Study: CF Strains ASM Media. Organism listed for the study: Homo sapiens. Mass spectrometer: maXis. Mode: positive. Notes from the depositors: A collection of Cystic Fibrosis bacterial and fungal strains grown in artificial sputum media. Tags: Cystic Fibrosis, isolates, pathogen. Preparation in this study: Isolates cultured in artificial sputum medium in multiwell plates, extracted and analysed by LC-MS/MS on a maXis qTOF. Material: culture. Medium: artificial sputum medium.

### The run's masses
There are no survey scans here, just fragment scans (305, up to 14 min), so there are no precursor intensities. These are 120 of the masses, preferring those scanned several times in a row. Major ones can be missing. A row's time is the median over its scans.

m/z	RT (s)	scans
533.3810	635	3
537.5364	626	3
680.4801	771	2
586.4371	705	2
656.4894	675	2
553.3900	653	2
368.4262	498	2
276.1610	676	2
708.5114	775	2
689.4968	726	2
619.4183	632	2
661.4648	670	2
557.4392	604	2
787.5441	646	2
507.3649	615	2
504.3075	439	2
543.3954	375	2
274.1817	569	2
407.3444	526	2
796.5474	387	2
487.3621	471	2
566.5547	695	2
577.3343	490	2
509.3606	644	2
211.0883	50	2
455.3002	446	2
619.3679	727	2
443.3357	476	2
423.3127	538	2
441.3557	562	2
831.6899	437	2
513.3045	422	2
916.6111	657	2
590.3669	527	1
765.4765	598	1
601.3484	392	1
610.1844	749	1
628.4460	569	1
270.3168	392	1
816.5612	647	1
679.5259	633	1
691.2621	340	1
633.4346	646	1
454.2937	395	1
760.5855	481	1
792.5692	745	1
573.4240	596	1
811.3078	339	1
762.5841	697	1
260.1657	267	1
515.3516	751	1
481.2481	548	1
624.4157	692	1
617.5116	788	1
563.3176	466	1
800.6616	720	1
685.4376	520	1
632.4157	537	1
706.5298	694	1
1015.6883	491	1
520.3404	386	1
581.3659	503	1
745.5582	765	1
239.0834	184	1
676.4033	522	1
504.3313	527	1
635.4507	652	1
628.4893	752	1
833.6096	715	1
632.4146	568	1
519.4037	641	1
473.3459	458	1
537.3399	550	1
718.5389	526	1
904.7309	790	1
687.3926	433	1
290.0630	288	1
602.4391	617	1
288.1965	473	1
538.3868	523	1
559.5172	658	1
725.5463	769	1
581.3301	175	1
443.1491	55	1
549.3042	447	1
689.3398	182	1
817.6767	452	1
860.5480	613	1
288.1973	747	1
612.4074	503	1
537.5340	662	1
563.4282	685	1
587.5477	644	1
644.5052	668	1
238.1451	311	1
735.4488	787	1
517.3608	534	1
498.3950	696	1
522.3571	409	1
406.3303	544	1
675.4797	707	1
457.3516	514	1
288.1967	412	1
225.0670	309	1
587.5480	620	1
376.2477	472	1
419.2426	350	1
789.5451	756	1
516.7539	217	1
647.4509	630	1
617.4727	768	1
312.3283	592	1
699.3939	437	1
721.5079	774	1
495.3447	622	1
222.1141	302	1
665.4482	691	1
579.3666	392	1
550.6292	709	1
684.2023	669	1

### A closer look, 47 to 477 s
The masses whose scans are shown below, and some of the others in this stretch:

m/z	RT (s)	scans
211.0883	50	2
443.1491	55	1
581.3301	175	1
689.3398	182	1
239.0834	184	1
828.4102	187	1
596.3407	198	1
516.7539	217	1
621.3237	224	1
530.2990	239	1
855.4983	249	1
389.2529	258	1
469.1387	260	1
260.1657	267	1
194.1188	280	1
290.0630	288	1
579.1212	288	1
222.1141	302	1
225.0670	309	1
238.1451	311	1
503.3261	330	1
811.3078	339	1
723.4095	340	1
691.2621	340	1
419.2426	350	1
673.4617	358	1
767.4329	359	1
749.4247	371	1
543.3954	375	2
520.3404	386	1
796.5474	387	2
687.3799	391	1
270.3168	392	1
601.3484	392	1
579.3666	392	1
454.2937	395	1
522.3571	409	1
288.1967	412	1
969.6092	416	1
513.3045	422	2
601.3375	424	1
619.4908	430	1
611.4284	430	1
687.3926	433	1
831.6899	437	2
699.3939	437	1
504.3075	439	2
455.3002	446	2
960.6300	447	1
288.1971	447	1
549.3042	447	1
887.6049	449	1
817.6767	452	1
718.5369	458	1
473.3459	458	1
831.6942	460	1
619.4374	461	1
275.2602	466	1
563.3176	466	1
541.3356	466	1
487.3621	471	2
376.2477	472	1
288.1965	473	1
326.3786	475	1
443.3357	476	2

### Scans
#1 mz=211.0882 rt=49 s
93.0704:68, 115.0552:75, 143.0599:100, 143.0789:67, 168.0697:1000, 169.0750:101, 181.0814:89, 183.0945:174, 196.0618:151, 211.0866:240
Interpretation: C13H11N2O+; most likely C13H10N2O as [M+H]+. No structure assigned. This scan alone may not settle the call. Confidence 0.72.
Structure candidates, most likely first: Pyocyanin, C[n+]1c2ccccc2nc2c([O-])cccc21 as [M+H]+, p=0.31 | C[n+]1c2ccccc2nc2cc(O)ccc21 as [M]+, p=0.03 | not listed, p=0.66
Fragment ions: 115.0552: C9H7+ (C4H4N2O lost) | 143.0599: C9H7N2+ (C4H4O lost) | 211.0866: precursor

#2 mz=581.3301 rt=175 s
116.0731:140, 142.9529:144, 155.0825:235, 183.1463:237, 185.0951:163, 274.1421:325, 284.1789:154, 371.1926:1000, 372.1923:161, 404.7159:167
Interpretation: No confident match or formula.

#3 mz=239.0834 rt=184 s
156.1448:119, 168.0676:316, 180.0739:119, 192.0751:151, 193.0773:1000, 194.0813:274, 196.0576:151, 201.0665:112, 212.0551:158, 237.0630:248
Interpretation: Best ion formula, uncertain: C14H11N2O2+. This scan alone may not settle the call.

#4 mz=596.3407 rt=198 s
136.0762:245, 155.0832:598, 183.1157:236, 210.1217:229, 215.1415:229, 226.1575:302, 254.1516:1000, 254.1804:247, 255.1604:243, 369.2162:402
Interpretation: Not annotated.

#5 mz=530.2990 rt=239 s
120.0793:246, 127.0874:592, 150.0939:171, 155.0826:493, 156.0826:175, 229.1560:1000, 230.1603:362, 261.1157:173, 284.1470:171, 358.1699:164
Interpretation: Best ion formula, uncertain: C27H40N5O6+. This scan alone may not settle the call. Confidence 0.81.
Structure candidates for C27H39N5O6 [M+H]+, most likely first: CCC(C)C(NC(=O)C1CCCN1C(=O)C(Cc1ccccc1)NC(=O)C1CCCN1C(=O)CN)C(=O)O, p=0.13 | CC(C)CC(NC(=O)C1CCCN1C(=O)C(Cc1ccccc1)NC(=O)C1CCCN1C(=O)CN)C(=O)O, p=0.08 | CC=C(NC(=O)C(C)N)C(=O)NC(Cc1ccccc1)C(=O)N1CCCC1C(=O)NC(CC(C)C)C(=O)O (in silico), p=0.03 | not listed, p=0.76
Fragment ions: 127.0874: C6H11N2O+ | 155.0826: C7H11N2O2+ | 229.1560: C11H21N2O3+ | 358.1699: C14H24N5O6+

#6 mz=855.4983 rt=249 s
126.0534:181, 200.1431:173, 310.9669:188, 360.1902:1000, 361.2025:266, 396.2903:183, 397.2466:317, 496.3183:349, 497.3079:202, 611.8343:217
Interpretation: Best ion formula, uncertain: C43H67N8O10+. Confidence 0.57.
Fragment ions: 200.1431: C14H18N+

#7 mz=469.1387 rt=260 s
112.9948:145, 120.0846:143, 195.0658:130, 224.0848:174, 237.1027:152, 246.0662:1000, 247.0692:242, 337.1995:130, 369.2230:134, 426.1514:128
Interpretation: Best ion formula, uncertain: C26H18N6NaO2+. This ion alone may not settle the call.

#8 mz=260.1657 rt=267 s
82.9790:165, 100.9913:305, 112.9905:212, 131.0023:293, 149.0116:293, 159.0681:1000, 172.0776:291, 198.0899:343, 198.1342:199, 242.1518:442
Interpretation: C16H22NO2+; most likely C16H21NO2 as [M+H]+. No structure assigned. Much of the strong signal is not assigned to this ion.

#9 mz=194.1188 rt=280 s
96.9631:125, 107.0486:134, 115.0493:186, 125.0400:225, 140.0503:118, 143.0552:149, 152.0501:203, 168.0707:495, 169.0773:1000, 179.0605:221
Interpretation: Best ion formula, uncertain: C11H16NO2+. This scan alone may not settle the call. Much of the strong signal is not assigned to this ion.

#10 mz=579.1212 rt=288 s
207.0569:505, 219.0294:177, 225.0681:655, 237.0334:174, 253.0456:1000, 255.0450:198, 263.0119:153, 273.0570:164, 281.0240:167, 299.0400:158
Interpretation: Best ion formula, uncertain: C27H23N4O9S+. This scan alone may not settle the call. Confidence 0.74.
Fragment ions: 207.0569: C13H7N2O+ | 253.0456: C10H9N2O6+

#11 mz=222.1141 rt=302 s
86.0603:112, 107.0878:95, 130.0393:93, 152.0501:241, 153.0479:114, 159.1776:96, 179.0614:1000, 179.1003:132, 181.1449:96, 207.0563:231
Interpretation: Best ion formula, uncertain: C12H16NO3+. This scan alone may not settle the call. Much of the strong signal is not assigned to this ion.

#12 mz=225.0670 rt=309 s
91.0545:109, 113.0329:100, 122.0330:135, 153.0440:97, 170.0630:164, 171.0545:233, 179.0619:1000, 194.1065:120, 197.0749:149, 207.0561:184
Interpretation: Tentatively phenazine-1-carboxylic acid, O=C(O)c1cccc2nc3ccccc3nc12 (C13H8N2O2, [M+H]+). Confidence 0.62. Class: Diazanaphthalenes.
Structure candidates for C13H8N2O2 [M+H]+, most likely first: phenazine-1-carboxylic acid, O=C(O)c1cccc2nc3ccccc3nc12, p=0.62 | not listed, p=0.38
Fragment ions: 171.0545: C10H7N2O+ (C3H2O lost) | 179.0619: C12H7N2+ (CH2O2 lost) | 207.0561: C13H7N2O+ (H2O lost)

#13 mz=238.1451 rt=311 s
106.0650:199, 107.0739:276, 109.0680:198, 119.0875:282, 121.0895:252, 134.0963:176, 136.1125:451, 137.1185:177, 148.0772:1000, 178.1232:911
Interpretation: C13H20NO3+; most likely C13H19NO3 as [M+H]+. No structure assigned. Confidence 0.89.
Fragment ions: 106.0650: C7H8N+ | 134.0963: C9H12N+ | 136.1125: C9H14N+ | 178.1232: C11H16NO+ (C2H4O2 lost)

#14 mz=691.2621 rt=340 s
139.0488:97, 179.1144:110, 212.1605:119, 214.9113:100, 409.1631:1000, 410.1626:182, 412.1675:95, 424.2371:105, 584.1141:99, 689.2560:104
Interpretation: Best ion formula, uncertain: C32H44NaO15+. This scan alone may not settle the call. Confidence 0.75.

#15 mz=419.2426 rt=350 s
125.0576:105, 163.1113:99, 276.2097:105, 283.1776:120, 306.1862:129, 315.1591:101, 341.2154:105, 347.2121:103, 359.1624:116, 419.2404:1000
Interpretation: Best ion formula, uncertain: C22H36NaO6+. This ion alone may not settle the call.

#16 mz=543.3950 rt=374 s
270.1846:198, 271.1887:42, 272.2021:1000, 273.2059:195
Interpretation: Best ion formula, uncertain: C36H51N2O2+. Confidence 0.76.
Fragment ions: 270.1846: C18H24NO+ | 272.2021: C18H26NO+

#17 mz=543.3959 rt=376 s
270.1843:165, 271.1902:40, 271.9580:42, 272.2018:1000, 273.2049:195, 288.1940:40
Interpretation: Best ion formula, uncertain: C36H51N2O2+. Confidence 0.82.
Fragment ions: 270.1843: C18H24NO+ | 272.2018: C18H26NO+ | 288.1940: C18H26NO2+

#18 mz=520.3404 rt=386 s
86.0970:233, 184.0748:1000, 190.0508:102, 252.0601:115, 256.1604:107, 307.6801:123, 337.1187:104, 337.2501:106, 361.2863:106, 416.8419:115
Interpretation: Best ion formula, uncertain: C26H51NO7P+. Confidence 0.86. Class: Glycerophospholipids.
Fragment ions: 86.0970: C5H12N+ | 190.0508: C10H8NO3+ | 361.2863: C20H42O3P+

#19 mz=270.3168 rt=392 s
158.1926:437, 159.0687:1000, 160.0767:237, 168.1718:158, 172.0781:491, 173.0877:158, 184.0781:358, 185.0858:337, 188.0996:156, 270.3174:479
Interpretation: Ion formula C18H40N+; adduct and structure open. This scan alone may not settle the call. Much of the strong signal is not assigned to this ion.

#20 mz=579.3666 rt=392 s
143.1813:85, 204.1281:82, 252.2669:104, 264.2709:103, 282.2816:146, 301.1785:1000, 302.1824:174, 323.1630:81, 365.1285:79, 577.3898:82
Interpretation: Best ion formula, uncertain: C34H52NaO6+. Confidence 0.59.

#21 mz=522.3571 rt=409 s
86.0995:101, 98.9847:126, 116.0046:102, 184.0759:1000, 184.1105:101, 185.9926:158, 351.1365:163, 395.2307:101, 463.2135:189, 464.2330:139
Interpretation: Best ion formula, uncertain: C26H53NO7P+. Confidence 0.61. Class: Glycerophospholipids.
Fragment ions: 98.9847: H4O4P+ | 184.0759: C12H10NO+

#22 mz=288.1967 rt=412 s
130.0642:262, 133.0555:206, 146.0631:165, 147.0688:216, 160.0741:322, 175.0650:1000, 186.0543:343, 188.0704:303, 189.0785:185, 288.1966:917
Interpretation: Ion formula C18H26NO2+; adduct and structure open. Much of the strong signal is not assigned to this ion.

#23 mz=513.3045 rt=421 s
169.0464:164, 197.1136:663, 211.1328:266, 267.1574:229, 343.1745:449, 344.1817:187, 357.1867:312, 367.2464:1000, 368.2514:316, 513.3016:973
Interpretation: Best ion formula, uncertain: C25H46NaO9+. Confidence 0.54.
Structure candidates for C25H46O9 [M+Na]+, most likely first: CCCCCCCC(CC(=O)O)OC(=O)CC(CCCCCC)OC1OC(C)C(O)C(O)C1O, p=0.14 | CCCCCCCC(CC(=O)O)OC(=O)CC(CCCCCCC)OC1OCC(O)C(O)C1O, p=0.03 | not listed, p=0.83
Fragment ions: 169.0464: C6H10NaO4+ | 197.1136: C9H18NaO3+ | 211.1328: C12H19O3+ | 357.1867: C16H30NaO7+ | 367.2464: C19H36NaO5+ | 513.3016: precursor

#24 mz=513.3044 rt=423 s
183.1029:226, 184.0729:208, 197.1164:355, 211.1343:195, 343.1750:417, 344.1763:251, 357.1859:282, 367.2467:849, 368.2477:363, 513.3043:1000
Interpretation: Best ion formula, uncertain: C25H46NaO9+.

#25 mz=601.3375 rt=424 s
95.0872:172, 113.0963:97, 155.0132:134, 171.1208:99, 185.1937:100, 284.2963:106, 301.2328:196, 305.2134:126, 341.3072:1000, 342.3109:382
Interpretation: Tentatively the lipid LPI 18:0 (C27H53O12P, [M+H]+). Confidence 0.57.
Fragment ions: 113.0963: C7H13O+ | 305.2134: C19H29O3+ | 341.3072: C21H41O3+

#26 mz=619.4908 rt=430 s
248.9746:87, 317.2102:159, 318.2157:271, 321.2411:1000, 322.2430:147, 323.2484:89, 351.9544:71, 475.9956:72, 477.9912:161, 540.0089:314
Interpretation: Ion formula C36H68NaO6+; adduct and structure open. This scan alone may not settle the call. Confidence 0.91.

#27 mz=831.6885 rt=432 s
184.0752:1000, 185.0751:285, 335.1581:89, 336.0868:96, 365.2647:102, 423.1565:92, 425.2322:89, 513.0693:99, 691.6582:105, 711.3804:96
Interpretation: Tentatively the lipid SM 42:1;O3 (C47H95N2O7P, [M+H]+). This scan alone may not settle the call. Confidence 0.66.
Fragment ions: 184.0752: C12H10NO+

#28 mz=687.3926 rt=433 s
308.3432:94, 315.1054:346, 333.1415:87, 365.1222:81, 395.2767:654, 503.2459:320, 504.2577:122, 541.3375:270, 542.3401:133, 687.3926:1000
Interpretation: Best ion formula, uncertain: C33H60NaO13+. Confidence 0.79.
Fragment ions: 333.1415: C11H25O11+ | 687.3926: precursor

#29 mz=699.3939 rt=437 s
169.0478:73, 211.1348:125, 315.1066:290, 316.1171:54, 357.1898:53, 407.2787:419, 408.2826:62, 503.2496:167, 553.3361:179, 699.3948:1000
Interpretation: C34H60NaO13+; most likely C34H60O13 as [M+Na]+. No structure assigned. Confidence 0.89. Class: Fatty Acyls.
Structure candidates for C34H60O13 [M+Na]+, most likely first: CCCCCCCC=CC(CC(=O)O)OC(=O)CC(CCCCCCC)OC1OC(C)C(O)C(O)C1OC1OC(C)C(O)C(O)C1O (in silico), p=0.12 | not listed, p=0.88
Fragment ions: 169.0478: C6H10NaO4+ | 553.3361: C28H50NaO9+ | 699.3948: precursor

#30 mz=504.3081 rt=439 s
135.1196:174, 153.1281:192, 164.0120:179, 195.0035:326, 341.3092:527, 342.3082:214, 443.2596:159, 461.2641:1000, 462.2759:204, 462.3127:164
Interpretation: Probably LPE 18:0, C23H48NO7P, as [M+Na]+. Confidence 0.74.
Fragment ions: 153.1281: C10H17O+ | 195.0035: C3H9NaO6P+ | 461.2641: C21H43NaO7P+ (C2H5N lost)

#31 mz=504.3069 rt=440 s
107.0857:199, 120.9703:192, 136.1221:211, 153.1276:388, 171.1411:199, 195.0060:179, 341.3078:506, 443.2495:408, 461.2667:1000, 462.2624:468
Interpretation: Probably LPE 18:0, C23H48NO7P, as [M+Na]+. Confidence 0.81.
Fragment ions: 107.0857: C8H11+ | 153.1276: C10H17O+ | 341.3078: C21H41O3+ | 461.2667: C21H43NaO7P+ (C2H5N lost) | 462.2624: C20H42NNaO7P+ (C3H6 lost)

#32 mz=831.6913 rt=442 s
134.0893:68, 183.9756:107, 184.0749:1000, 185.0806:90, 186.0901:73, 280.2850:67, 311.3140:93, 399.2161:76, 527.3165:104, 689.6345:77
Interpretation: Tentatively the lipid SM 42:1;O3 (C47H95N2O7P, [M+H]+). Confidence 0.57.

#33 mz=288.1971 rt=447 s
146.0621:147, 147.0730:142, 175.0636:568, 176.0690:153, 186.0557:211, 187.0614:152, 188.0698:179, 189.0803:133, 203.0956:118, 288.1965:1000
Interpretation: Best ion formula, uncertain: C18H26NO2+.

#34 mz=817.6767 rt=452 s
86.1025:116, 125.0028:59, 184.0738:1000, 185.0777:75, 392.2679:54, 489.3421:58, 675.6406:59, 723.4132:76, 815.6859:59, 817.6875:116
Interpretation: Probably PC O-38:2, C46H90NO7P, as [M+NH4]+. This scan alone may not settle the call. Confidence 0.70.
Fragment ions: 184.0738: C5H15NO4P+ | 489.3421: C25H50N2O5P+

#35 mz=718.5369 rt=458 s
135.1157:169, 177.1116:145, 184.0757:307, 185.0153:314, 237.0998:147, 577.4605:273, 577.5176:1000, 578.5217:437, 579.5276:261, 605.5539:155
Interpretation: Best ion formula, uncertain: C39H77NO8P+. Confidence 0.88. Class: Glycerophospholipids.
Fragment ions: 135.1157: C10H15+ | 184.0757: C12H10NO+ | 577.4605: C32H66O6P+ | 577.5176: C37H69O4+

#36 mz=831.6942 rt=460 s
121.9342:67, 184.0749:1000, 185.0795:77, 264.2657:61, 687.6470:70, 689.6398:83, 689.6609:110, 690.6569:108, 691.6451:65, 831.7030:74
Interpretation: Probably SM 42:1;O3, C47H95N2O7P, as [M+H]+. Confidence 0.74.
Fragment ions: 690.6569: C41H89NO4P+ | 691.6451: C40H88N2O4P+ | 831.7030: precursor

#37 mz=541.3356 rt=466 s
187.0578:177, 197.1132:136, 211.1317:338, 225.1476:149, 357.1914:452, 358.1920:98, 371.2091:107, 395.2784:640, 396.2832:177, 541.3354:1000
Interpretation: Best ion formula, uncertain: C27H50NaO9+. Confidence 0.58.
Structure candidates for C27H50O9 [M+Na]+, most likely first: CCCCCCCC(COC1OC(C)C(O)C(O)C1O)CC(=O)OC(CCCCCCC)CC(=O)O, p=0.13 | CCCCCCCCC(CC(=O)OC(CCCCCCC)CC(=O)O)OC1OC(C)C(O)C(O)C1O, p=0.03 | CCCCCCCC(CC(=O)OC(CCCCCCC)CC(=O)O)OCC1OC(C)C(O)C(O)C1O, p=0.03 | not listed, p=0.81
Fragment ions: 187.0578: C6H12NaO5+ | 197.1132: C9H18NaO3+ | 371.2091: C19H31O7+ | 541.3354: precursor

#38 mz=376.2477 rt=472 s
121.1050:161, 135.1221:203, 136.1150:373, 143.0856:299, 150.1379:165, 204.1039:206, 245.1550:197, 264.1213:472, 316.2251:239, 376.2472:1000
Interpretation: Best ion formula, uncertain: C22H34NO4+.

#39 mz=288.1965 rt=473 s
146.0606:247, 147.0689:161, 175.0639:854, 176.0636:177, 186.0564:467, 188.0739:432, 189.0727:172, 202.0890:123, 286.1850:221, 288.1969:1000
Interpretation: Ion formula C18H26NO2+; adduct and structure open. This scan alone may not settle the call.

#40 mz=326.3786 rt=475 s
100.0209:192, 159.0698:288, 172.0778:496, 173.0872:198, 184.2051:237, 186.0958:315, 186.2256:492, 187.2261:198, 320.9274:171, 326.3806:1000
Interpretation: Best ion formula, uncertain: C22H48N+. Much of the strong signal is not assigned to this ion.

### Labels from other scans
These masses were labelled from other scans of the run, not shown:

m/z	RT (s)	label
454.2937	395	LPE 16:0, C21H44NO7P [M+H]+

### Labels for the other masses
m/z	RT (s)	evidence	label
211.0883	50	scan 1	probably C13H10N2O [M+H]+
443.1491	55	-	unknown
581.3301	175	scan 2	unknown
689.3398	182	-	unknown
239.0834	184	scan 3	tentatively C14H11N2O2+
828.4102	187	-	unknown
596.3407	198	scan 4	unknown
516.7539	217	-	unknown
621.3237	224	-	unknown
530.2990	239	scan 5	tentatively C27H40N5O6+
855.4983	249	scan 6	tentatively C43H67N8O10+
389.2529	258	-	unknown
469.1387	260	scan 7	tentatively C26H18N6NaO2+
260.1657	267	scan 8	probably C16H21NO2 [M+H]+ (the spectrum may be mixed)
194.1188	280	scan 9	tentatively C11H16NO2+ (the spectrum may be mixed)
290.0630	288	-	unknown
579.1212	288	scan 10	tentatively C27H23N4O9S+
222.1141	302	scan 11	tentatively C12H16NO3+ (the spectrum may be mixed)
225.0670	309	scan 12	tentatively phenazine-1-carboxylic acid, C13H8N2O2 [M+H]+
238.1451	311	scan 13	probably C13H19NO3 [M+H]+
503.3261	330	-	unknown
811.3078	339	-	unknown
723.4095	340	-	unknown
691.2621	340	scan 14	tentatively C32H44NaO15+
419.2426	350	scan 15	tentatively C22H36NaO6+
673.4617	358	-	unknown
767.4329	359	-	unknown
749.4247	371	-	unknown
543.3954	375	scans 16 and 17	tentatively C36H51N2O2+
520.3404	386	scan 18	tentatively C26H51NO7P+
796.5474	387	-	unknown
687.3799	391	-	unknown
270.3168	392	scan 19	probably C18H40N+ (the spectrum may be mixed)
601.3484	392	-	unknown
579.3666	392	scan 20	tentatively C34H52NaO6+
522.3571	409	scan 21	tentatively C26H53NO7P+
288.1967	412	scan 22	probably C18H26NO2+ (the spectrum may be mixed)
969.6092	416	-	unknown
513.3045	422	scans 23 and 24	tentatively C25H46NaO9+
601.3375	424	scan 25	tentatively LPI 18:0, C27H53O12P [M+H]+
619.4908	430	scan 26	probably C36H68NaO6+
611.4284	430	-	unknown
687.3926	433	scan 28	tentatively C33H60NaO13+
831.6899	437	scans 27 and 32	tentatively SM 42:1;O3, C47H95N2O7P [M+H]+
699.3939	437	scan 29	probably C34H60O13 [M+Na]+
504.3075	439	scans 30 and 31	likely LPE 18:0, C23H48NO7P [M+Na]+
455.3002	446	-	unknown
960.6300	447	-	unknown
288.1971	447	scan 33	tentatively C18H26NO2+
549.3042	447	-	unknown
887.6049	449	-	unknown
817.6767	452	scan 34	likely PC O-38:2, C46H90NO7P [M+NH4]+
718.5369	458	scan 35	tentatively C39H77NO8P+
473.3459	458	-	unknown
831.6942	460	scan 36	likely SM 42:1;O3, C47H95N2O7P [M+H]+
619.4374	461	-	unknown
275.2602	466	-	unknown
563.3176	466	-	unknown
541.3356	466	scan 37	tentatively C27H50NaO9+
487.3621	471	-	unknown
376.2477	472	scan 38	tentatively C22H34NO4+
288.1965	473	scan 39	probably C18H26NO2+
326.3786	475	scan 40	tentatively C22H48N+ (the spectrum may be mixed)
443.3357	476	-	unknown